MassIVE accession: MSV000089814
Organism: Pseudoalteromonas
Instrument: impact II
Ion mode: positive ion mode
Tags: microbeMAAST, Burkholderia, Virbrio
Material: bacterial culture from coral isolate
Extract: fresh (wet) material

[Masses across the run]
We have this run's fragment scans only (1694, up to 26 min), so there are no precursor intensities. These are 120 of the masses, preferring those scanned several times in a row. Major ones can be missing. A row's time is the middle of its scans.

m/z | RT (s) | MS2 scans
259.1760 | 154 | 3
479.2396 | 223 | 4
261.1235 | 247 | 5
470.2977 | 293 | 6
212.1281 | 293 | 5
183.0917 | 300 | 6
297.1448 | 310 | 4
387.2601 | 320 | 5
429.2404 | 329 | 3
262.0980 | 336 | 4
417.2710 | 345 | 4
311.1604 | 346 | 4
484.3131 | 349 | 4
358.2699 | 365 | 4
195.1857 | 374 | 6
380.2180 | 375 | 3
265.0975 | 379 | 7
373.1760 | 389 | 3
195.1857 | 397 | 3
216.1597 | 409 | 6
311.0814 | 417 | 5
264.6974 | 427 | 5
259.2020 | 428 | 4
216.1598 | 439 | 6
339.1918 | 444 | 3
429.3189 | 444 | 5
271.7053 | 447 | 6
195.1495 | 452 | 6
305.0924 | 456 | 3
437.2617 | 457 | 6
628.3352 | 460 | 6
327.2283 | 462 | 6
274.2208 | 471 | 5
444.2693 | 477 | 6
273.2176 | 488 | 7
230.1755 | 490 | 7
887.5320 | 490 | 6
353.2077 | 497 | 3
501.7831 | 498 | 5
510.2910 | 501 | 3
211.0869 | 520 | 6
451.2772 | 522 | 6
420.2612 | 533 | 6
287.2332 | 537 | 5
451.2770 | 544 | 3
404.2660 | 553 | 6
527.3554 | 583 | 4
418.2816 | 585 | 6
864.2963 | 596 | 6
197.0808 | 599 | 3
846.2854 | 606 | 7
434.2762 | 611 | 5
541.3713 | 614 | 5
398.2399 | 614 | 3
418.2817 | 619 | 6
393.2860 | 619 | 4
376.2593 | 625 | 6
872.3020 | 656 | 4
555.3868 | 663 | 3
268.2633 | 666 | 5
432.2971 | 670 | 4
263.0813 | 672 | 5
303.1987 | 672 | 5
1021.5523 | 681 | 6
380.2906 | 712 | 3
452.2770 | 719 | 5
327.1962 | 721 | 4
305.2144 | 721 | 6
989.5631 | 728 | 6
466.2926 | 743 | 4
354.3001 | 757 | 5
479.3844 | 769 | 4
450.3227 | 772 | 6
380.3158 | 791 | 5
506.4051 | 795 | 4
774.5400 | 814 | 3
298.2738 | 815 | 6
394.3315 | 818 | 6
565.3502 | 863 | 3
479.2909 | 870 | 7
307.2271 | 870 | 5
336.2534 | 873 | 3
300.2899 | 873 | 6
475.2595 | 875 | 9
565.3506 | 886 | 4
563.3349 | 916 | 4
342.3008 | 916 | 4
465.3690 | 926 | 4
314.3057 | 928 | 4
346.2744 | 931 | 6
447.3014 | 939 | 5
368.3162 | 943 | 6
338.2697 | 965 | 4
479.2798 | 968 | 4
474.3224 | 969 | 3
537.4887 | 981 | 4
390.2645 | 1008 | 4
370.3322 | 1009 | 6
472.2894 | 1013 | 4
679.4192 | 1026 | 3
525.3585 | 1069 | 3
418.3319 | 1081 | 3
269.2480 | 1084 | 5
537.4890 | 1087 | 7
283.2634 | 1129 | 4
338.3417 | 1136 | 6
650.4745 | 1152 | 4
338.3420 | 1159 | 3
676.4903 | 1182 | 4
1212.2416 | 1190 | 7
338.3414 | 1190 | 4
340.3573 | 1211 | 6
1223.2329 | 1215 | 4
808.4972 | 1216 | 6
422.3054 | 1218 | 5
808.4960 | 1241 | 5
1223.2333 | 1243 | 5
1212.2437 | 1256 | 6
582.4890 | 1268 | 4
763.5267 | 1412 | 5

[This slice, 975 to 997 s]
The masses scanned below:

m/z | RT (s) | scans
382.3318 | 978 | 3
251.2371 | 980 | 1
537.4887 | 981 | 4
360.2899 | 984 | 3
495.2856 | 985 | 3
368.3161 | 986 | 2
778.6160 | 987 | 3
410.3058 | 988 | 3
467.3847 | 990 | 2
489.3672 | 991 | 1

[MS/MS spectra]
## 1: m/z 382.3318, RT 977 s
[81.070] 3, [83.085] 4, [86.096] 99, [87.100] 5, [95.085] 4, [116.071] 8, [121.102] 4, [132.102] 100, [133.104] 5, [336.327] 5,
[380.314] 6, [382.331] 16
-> Likely formula C23H43NO3 ([M+H]+, ion C23H44NO3+). Class: Carboxylic acids and derivatives.
Peak assignments: 83.085: C6H11+; 86.096: C5H12N+; 116.071: C5H10NO2+; 132.102: C6H14NO2+; 336.327: C22H42NO+ (CH2O2 lost); 382.331: C23H44NO3+ (precursor)

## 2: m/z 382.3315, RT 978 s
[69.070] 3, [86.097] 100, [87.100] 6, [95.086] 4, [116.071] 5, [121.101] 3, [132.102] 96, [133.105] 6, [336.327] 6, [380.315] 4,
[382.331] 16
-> Likely formula C23H43NO3 ([M+H]+, ion C23H44NO3+). Class: Carboxylic acids and derivatives.
Peak assignments: 86.097: C5H12N+; 116.071: C5H10NO2+; 132.102: C6H14NO2+; 336.327: C22H42NO+ (CH2O2 lost); 382.331: C23H44NO3+ (precursor)

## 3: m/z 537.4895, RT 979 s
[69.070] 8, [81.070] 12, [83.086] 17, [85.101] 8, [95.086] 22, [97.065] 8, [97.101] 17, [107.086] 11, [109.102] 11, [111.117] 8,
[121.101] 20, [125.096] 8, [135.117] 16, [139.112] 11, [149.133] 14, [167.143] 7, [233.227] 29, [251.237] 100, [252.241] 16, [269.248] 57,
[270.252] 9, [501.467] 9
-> Ion formula C34H65O4+; adduct and structure open. Class: Fatty Acyls.
Peak assignments: 69.070: C5H9+; 81.070: C6H9+; 83.086: C6H11+; 85.101: C6H13+; 95.086: C7H11+; 97.065: C6H9O+; 97.101: C7H13+; 107.086: C8H11+; 109.102: C8H13+; 111.117: C8H15+; 121.101: C9H13+; 125.096: C8H13O+; 135.117: C10H15+; 139.112: C9H15O+; 149.133: C11H17+; 167.143: C11H19O+; 233.227: C17H29+; 251.237: C17H31O+; 269.248: C17H33O2+; 501.467: C34H61O2+ (2 H2O lost)

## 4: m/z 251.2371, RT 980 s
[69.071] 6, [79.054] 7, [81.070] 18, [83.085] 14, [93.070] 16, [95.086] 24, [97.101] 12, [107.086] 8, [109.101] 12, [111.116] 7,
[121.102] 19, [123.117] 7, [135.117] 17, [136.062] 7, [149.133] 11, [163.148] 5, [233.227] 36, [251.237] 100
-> Ion formula C17H31O+; adduct and structure open.
Peak assignments: 69.071: C5H9+ (C12H22O lost); 79.054: C6H7+ (C11H24O lost); 81.070: C6H9+ (C11H22O lost); 83.085: C6H11+ (C11H20O lost); 93.070: C7H9+ (C10H22O lost); 95.086: C7H11+ (C10H20O lost); 97.101: C7H13+ (C10H18O lost); 107.086: C8H11+ (C9H20O lost); 109.101: C8H13+ (C9H18O lost); 111.116: C8H15+ (C9H16O lost); 121.102: C9H13+ (C8H18O lost); 123.117: C9H15+ (C8H16O lost); 135.117: C10H15+ (C7H16O lost); 149.133: C11H17+ (C6H14O lost); 163.148: C12H19+ (C5H12O lost); 233.227: C17H29+ (H2O lost); 251.237: C17H31O+ (precursor)

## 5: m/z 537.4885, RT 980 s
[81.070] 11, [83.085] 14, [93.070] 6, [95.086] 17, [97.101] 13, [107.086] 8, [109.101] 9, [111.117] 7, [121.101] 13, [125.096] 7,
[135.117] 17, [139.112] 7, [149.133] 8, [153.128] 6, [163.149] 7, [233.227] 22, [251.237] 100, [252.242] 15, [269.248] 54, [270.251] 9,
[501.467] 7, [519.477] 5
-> Ion formula C34H65O4+; adduct and structure open.
Peak assignments: 81.070: C6H9+; 83.085: C6H11+; 93.070: C7H9+; 95.086: C7H11+; 97.101: C7H13+; 107.086: C8H11+; 109.101: C8H13+; 111.117: C8H15+; 121.101: C9H13+; 125.096: C8H13O+; 135.117: C10H15+; 139.112: C9H15O+; 149.133: C11H17+; 153.128: C10H17O+; 163.149: C12H19+; 233.227: C17H29+; 251.237: C17H31O+; 269.248: C17H33O2+; 501.467: C34H61O2+ (2 H2O lost); 519.477: C34H63O3+ (H2O lost)

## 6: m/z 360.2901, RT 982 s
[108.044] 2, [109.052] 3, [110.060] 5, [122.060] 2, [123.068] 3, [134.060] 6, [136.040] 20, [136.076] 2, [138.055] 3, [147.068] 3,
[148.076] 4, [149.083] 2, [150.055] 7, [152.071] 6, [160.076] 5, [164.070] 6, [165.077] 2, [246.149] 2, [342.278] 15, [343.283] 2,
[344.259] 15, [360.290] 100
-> Ion formula C23H38NO2+; adduct and structure open.
Peak assignments: 108.044: C6H6NO+; 109.052: C6H7NO+•; 110.060: C6H8NO+; 122.060: C7H8NO+; 123.068: C7H9NO+•; 134.060: C8H8NO+; 136.040: C7H6NO2+; 136.076: C8H10NO+; 138.055: C7H8NO2+; 147.068: C9H9NO+•; 148.076: C9H10NO+; 149.083: C9H11NO+•; 150.055: C8H8NO2+; 152.071: C8H10NO2+; 160.076: C10H10NO+; 164.070: C9H10NO2+ (C14H28 lost); 246.149: C15H20NO2+ (C8H18 lost); 342.278: C23H36NO+ (H2O lost); 344.259: C22H34NO2+ (CH4 lost); 360.290: C23H38NO2+ (precursor)

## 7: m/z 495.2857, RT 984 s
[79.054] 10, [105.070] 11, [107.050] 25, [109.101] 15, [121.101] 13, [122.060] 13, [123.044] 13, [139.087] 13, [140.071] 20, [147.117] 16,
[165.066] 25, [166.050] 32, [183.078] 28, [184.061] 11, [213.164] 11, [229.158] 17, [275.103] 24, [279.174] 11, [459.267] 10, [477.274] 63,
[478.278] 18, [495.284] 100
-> Likely formula C29H38N2O5 ([M+H]+, ion C29H39N2O5+).
Structure candidates for C29H38N2O5 [M+H]+, most likely first: Ikarugamycin epoxide, CCC1C(C)CC2C3CC4C=CC(O)=C5C(=O)NC(CCCNC(=O)C=CCC4C3C3OC3C12)C5=O (0.13); Xanthobaccin C, CCC1CC2CC3C4CC=CC(=O)NCCCC5NC(=O)C(=C5O)C(=O)C=CC4CC(=O)C3C2C1C (0.13); other (0.74)
Peak assignments: 79.054: C6H7+; 105.070: C8H9+; 107.050: C7H7O+; 109.101: C8H13+; 121.101: C9H13+; 122.060: C7H8NO+; 123.044: C7H7O2+; 139.087: C7H11N2O+; 140.071: C7H10NO2+; 147.117: C11H15+; 165.066: C8H9N2O2+; 166.050: C8H8NO3+; 184.061: C8H10NO4+; 213.164: C16H21+; 229.158: C16H21O+; 275.103: C14H15N2O4+; 279.174: C20H23O+; 477.274: C29H37N2O4+ (H2O lost); 495.284: C29H39N2O5+ (precursor)

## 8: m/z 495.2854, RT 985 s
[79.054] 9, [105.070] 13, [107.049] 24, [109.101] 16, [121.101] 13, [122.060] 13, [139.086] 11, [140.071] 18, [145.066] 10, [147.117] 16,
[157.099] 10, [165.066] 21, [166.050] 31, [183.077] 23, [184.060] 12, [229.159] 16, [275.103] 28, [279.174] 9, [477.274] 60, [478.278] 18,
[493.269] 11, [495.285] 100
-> Likely formula C29H38N2O5 ([M+H]+, ion C29H39N2O5+).
Structure candidates for C29H38N2O5 [M+H]+, most likely first: Ikarugamycin epoxide, CCC1C(C)CC2C3CC4C=CC(O)=C5C(=O)NC(CCCNC(=O)C=CCC4C3C3OC3C12)C5=O (0.13); Xanthobaccin C, CCC1CC2CC3C4CC=CC(=O)NCCCC5NC(=O)C(=C5O)C(=O)C=CC4CC(=O)C3C2C1C (0.13); other (0.74)
Peak assignments: 79.054: C6H7+; 105.070: C8H9+; 107.049: C7H7O+; 109.101: C8H13+; 121.101: C9H13+; 122.060: C7H8NO+; 139.086: C7H11N2O+; 140.071: C7H10NO2+; 145.066: C10H9O+; 147.117: C11H15+; 165.066: C8H9N2O2+; 166.050: C8H8NO3+; 183.077: C8H11N2O3+; 184.060: C8H10NO4+; 229.159: C16H21O+; 275.103: C14H15N2O4+; 279.174: C20H23O+; 477.274: C29H37N2O4+ (H2O lost); 495.285: C29H39N2O5+ (precursor)

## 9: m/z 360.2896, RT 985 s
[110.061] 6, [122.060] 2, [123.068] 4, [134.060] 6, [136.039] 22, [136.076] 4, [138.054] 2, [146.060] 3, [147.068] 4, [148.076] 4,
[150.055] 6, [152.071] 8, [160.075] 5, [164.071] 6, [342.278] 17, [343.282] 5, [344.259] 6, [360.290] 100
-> Ion formula C23H38NO2+; adduct and structure open.
Peak assignments: 110.061: C6H8NO+; 122.060: C7H8NO+; 123.068: C7H9NO+•; 134.060: C8H8NO+; 136.039: C7H6NO2+; 136.076: C8H10NO+; 138.054: C7H8NO2+; 146.060: C9H8NO+; 147.068: C9H9NO+•; 148.076: C9H10NO+; 150.055: C8H8NO2+; 152.071: C8H10NO2+; 160.075: C10H10NO+; 164.071: C9H10NO2+ (C14H28 lost); 342.278: C23H36NO+ (H2O lost); 344.259: C22H34NO2+ (CH4 lost); 360.290: C23H38NO2+ (precursor)

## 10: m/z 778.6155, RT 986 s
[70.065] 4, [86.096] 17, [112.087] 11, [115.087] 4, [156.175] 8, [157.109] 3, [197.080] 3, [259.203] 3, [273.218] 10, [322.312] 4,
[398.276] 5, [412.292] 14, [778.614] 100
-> Low-mass fragments fit 156.175 C10H22N+, 115.087 C5H11N2O+, 86.096 C5H12N+, 70.065 C4H8N+. Formula: undetermined. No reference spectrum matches.

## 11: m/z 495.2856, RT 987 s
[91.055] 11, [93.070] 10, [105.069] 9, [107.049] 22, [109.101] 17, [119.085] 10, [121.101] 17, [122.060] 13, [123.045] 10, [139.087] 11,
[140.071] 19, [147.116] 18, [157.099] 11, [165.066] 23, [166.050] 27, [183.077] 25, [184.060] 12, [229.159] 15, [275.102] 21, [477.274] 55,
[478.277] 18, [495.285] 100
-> Likely formula C29H38N2O5 ([M+H]+, ion C29H39N2O5+).
Structure candidates for C29H38N2O5 [M+H]+, most likely first: Ikarugamycin epoxide, CCC1C(C)CC2C3CC4C=CC(O)=C5C(=O)NC(CCCNC(=O)C=CCC4C3C3OC3C12)C5=O (0.13); Xanthobaccin C, CCC1CC2CC3C4CC=CC(=O)NCCCC5NC(=O)C(=C5O)C(=O)C=CC4CC(=O)C3C2C1C (0.13); other (0.74)
Peak assignments: 91.055: C7H7+; 93.070: C7H9+; 105.069: C8H9+; 107.049: C7H7O+; 109.101: C8H13+; 119.085: C9H11+; 121.101: C9H13+; 122.060: C7H8NO+; 139.087: C7H11N2O+; 140.071: C7H10NO2+; 147.116: C11H15+; 165.066: C8H9N2O2+; 166.050: C8H8NO3+; 183.077: C8H11N2O3+; 184.060: C8H10NO4+; 229.159: C16H21O+; 275.102: C14H15N2O4+; 477.274: C29H37N2O4+ (H2O lost); 495.285: C29H39N2O5+ (precursor)

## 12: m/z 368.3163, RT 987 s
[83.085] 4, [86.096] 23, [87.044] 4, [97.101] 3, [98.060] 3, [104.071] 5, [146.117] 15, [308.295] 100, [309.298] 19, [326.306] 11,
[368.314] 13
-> Tentatively 2-[[(Z)-octadec-9-enoyl]amino]ethyl acetate, CCCCCCCCC=CCCCCCCCC(=O)NCCOC(C)=O or a related isomer (C22H41NO3, [M+H]+).
Peak assignments: 86.096: C5H12N+; 87.044: C4H7O2+; 104.071: C4H10NO2+; 146.117: C7H16NO2+; 308.295: C20H38NO+ (C2H4O2 lost); 326.306: C20H40NO2+ (C2H2O lost); 368.314: C22H42NO3+ (precursor)

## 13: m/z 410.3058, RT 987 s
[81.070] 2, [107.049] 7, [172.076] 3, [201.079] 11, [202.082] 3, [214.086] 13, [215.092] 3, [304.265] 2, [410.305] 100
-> Tentative composition C27H40NO2+.
Peak assignments: 81.070: C6H9+; 107.049: C7H7O+; 172.076: C11H10NO+; 201.079: C12H11NO2+•; 214.086: C13H12NO2+ (C14H28 lost); 410.305: C27H40NO2+ (precursor)

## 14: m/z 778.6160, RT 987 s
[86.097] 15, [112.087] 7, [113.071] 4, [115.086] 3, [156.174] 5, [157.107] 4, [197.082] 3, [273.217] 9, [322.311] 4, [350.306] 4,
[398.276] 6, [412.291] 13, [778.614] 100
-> Low-mass fragments fit 156.174 C10H22N+, 115.086 C5H11N2O+, 113.071 C5H9N2O+, 112.087 C5H10N3+, 86.097 C5H12N+. Formula: undetermined. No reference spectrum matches.

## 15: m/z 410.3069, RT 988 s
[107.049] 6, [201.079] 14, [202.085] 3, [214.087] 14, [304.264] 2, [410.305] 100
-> Tentative composition C27H40NO2+.
Peak assignments: 107.049: C7H7O+; 201.079: C12H11NO2+•; 214.087: C13H12NO2+ (C14H28 lost); 304.264: C20H34NO+ (C7H6O lost); 410.305: C27H40NO2+ (precursor)

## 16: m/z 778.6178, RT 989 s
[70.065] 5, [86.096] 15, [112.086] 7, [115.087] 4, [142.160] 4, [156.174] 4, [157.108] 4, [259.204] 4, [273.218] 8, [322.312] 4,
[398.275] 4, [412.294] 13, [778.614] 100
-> Low-mass fragments fit 157.108 C6H13N4O+, 156.174 C10H22N+, 115.087 C5H11N2O+, 112.086 C5H10N3+, 86.096 C5H12N+, 70.065 C4H8N+. Formula: undetermined. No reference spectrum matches.

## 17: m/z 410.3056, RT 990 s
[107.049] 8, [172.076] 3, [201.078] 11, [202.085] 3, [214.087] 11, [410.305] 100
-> Tentative composition C27H40NO2+.
Peak assignments: 107.049: C7H7O+; 172.076: C11H10NO+; 201.078: C12H11NO2+•; 214.087: C13H12NO2+ (C14H28 lost); 410.305: C27H40NO2+ (precursor)

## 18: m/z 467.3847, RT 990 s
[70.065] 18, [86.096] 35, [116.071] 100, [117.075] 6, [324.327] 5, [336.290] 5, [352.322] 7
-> Likely formula C27H50N2O4 ([M+H]+, ion C27H51N2O4+). Class: Carboxylic acids and derivatives.
Peak assignments: 70.065: C4H8N+; 86.096: C5H12N+; 116.071: C5H10NO2+; 324.327: C21H42NO+ (C6H9NO3 lost); 336.290: C21H38NO2+ (C6H13NO2 lost); 352.322: C22H42NO2+ (C5H9NO2 lost)

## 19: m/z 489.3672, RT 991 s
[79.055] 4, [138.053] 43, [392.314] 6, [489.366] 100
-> Appears at about the same time as scan 18, and the two masses fit one molecule, C27H50N2O4, as [M+H]+ there and [M+Na]+ here. The ion is then C27H50N2NaO4+.
Peak assignments: 79.055: C6H7+; 138.053: C5H9NNaO2+; 489.366: C27H50N2NaO4+ (precursor)

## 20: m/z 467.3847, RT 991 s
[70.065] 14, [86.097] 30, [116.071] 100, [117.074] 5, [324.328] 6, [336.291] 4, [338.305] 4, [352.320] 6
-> Likely formula C27H50N2O4 ([M+H]+, ion C27H51N2O4+).
Peak assignments: 70.065: C4H8N+; 86.097: C5H12N+; 116.071: C5H10NO2+; 352.320: C22H42NO2+ (C5H9NO2 lost)

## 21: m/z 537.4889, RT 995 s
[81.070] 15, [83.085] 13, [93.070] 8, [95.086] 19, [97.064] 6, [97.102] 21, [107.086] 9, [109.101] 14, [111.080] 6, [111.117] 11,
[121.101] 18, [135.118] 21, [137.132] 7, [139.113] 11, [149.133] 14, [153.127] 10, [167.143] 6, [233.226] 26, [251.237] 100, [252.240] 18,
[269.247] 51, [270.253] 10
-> Ion formula C34H65O4+; adduct and structure open. Class: Fatty Acyls.
Peak assignments: 81.070: C6H9+; 83.085: C6H11+; 93.070: C7H9+; 95.086: C7H11+; 97.064: C6H9O+; 97.102: C7H13+; 107.086: C8H11+; 109.101: C8H13+; 111.080: C7H11O+; 111.117: C8H15+; 121.101: C9H13+; 135.118: C10H15+; 137.132: C10H17+; 139.113: C9H15O+; 149.133: C11H17+; 153.127: C10H17O+; 167.143: C11H19O+; 233.226: C17H29+; 251.237: C17H31O+; 269.247: C17H33O2+

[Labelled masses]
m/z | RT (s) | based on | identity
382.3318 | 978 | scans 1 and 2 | probably C23H43NO3 [M+H]+
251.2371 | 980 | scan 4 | C17H31O+
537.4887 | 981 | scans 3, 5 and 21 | C34H65O4+
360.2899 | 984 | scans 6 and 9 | C23H38NO2+
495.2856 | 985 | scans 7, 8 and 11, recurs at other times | probably C29H38N2O5 [M+H]+ (perhaps background, or a peak's tail)
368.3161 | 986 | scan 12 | tentatively 2-[[(Z)-octadec-9-enoyl]amino]ethyl acetate or an isomer, C22H41NO3 [M+H]+, usually a lab contaminant
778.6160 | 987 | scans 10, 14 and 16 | unknown
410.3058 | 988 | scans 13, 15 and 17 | tentatively C27H40NO2+
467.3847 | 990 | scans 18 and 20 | probably C27H50N2O4 [M+H]+
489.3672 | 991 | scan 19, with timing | probably [M+Na]+ of the molecule that gives 467.3847 (C27H50N2O4)

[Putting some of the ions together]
- At 990 s, 2 masses probably come from one molecule, C27H50N2O4: 467.3847 [M+H]+ and 489.3672 [M+Na]+.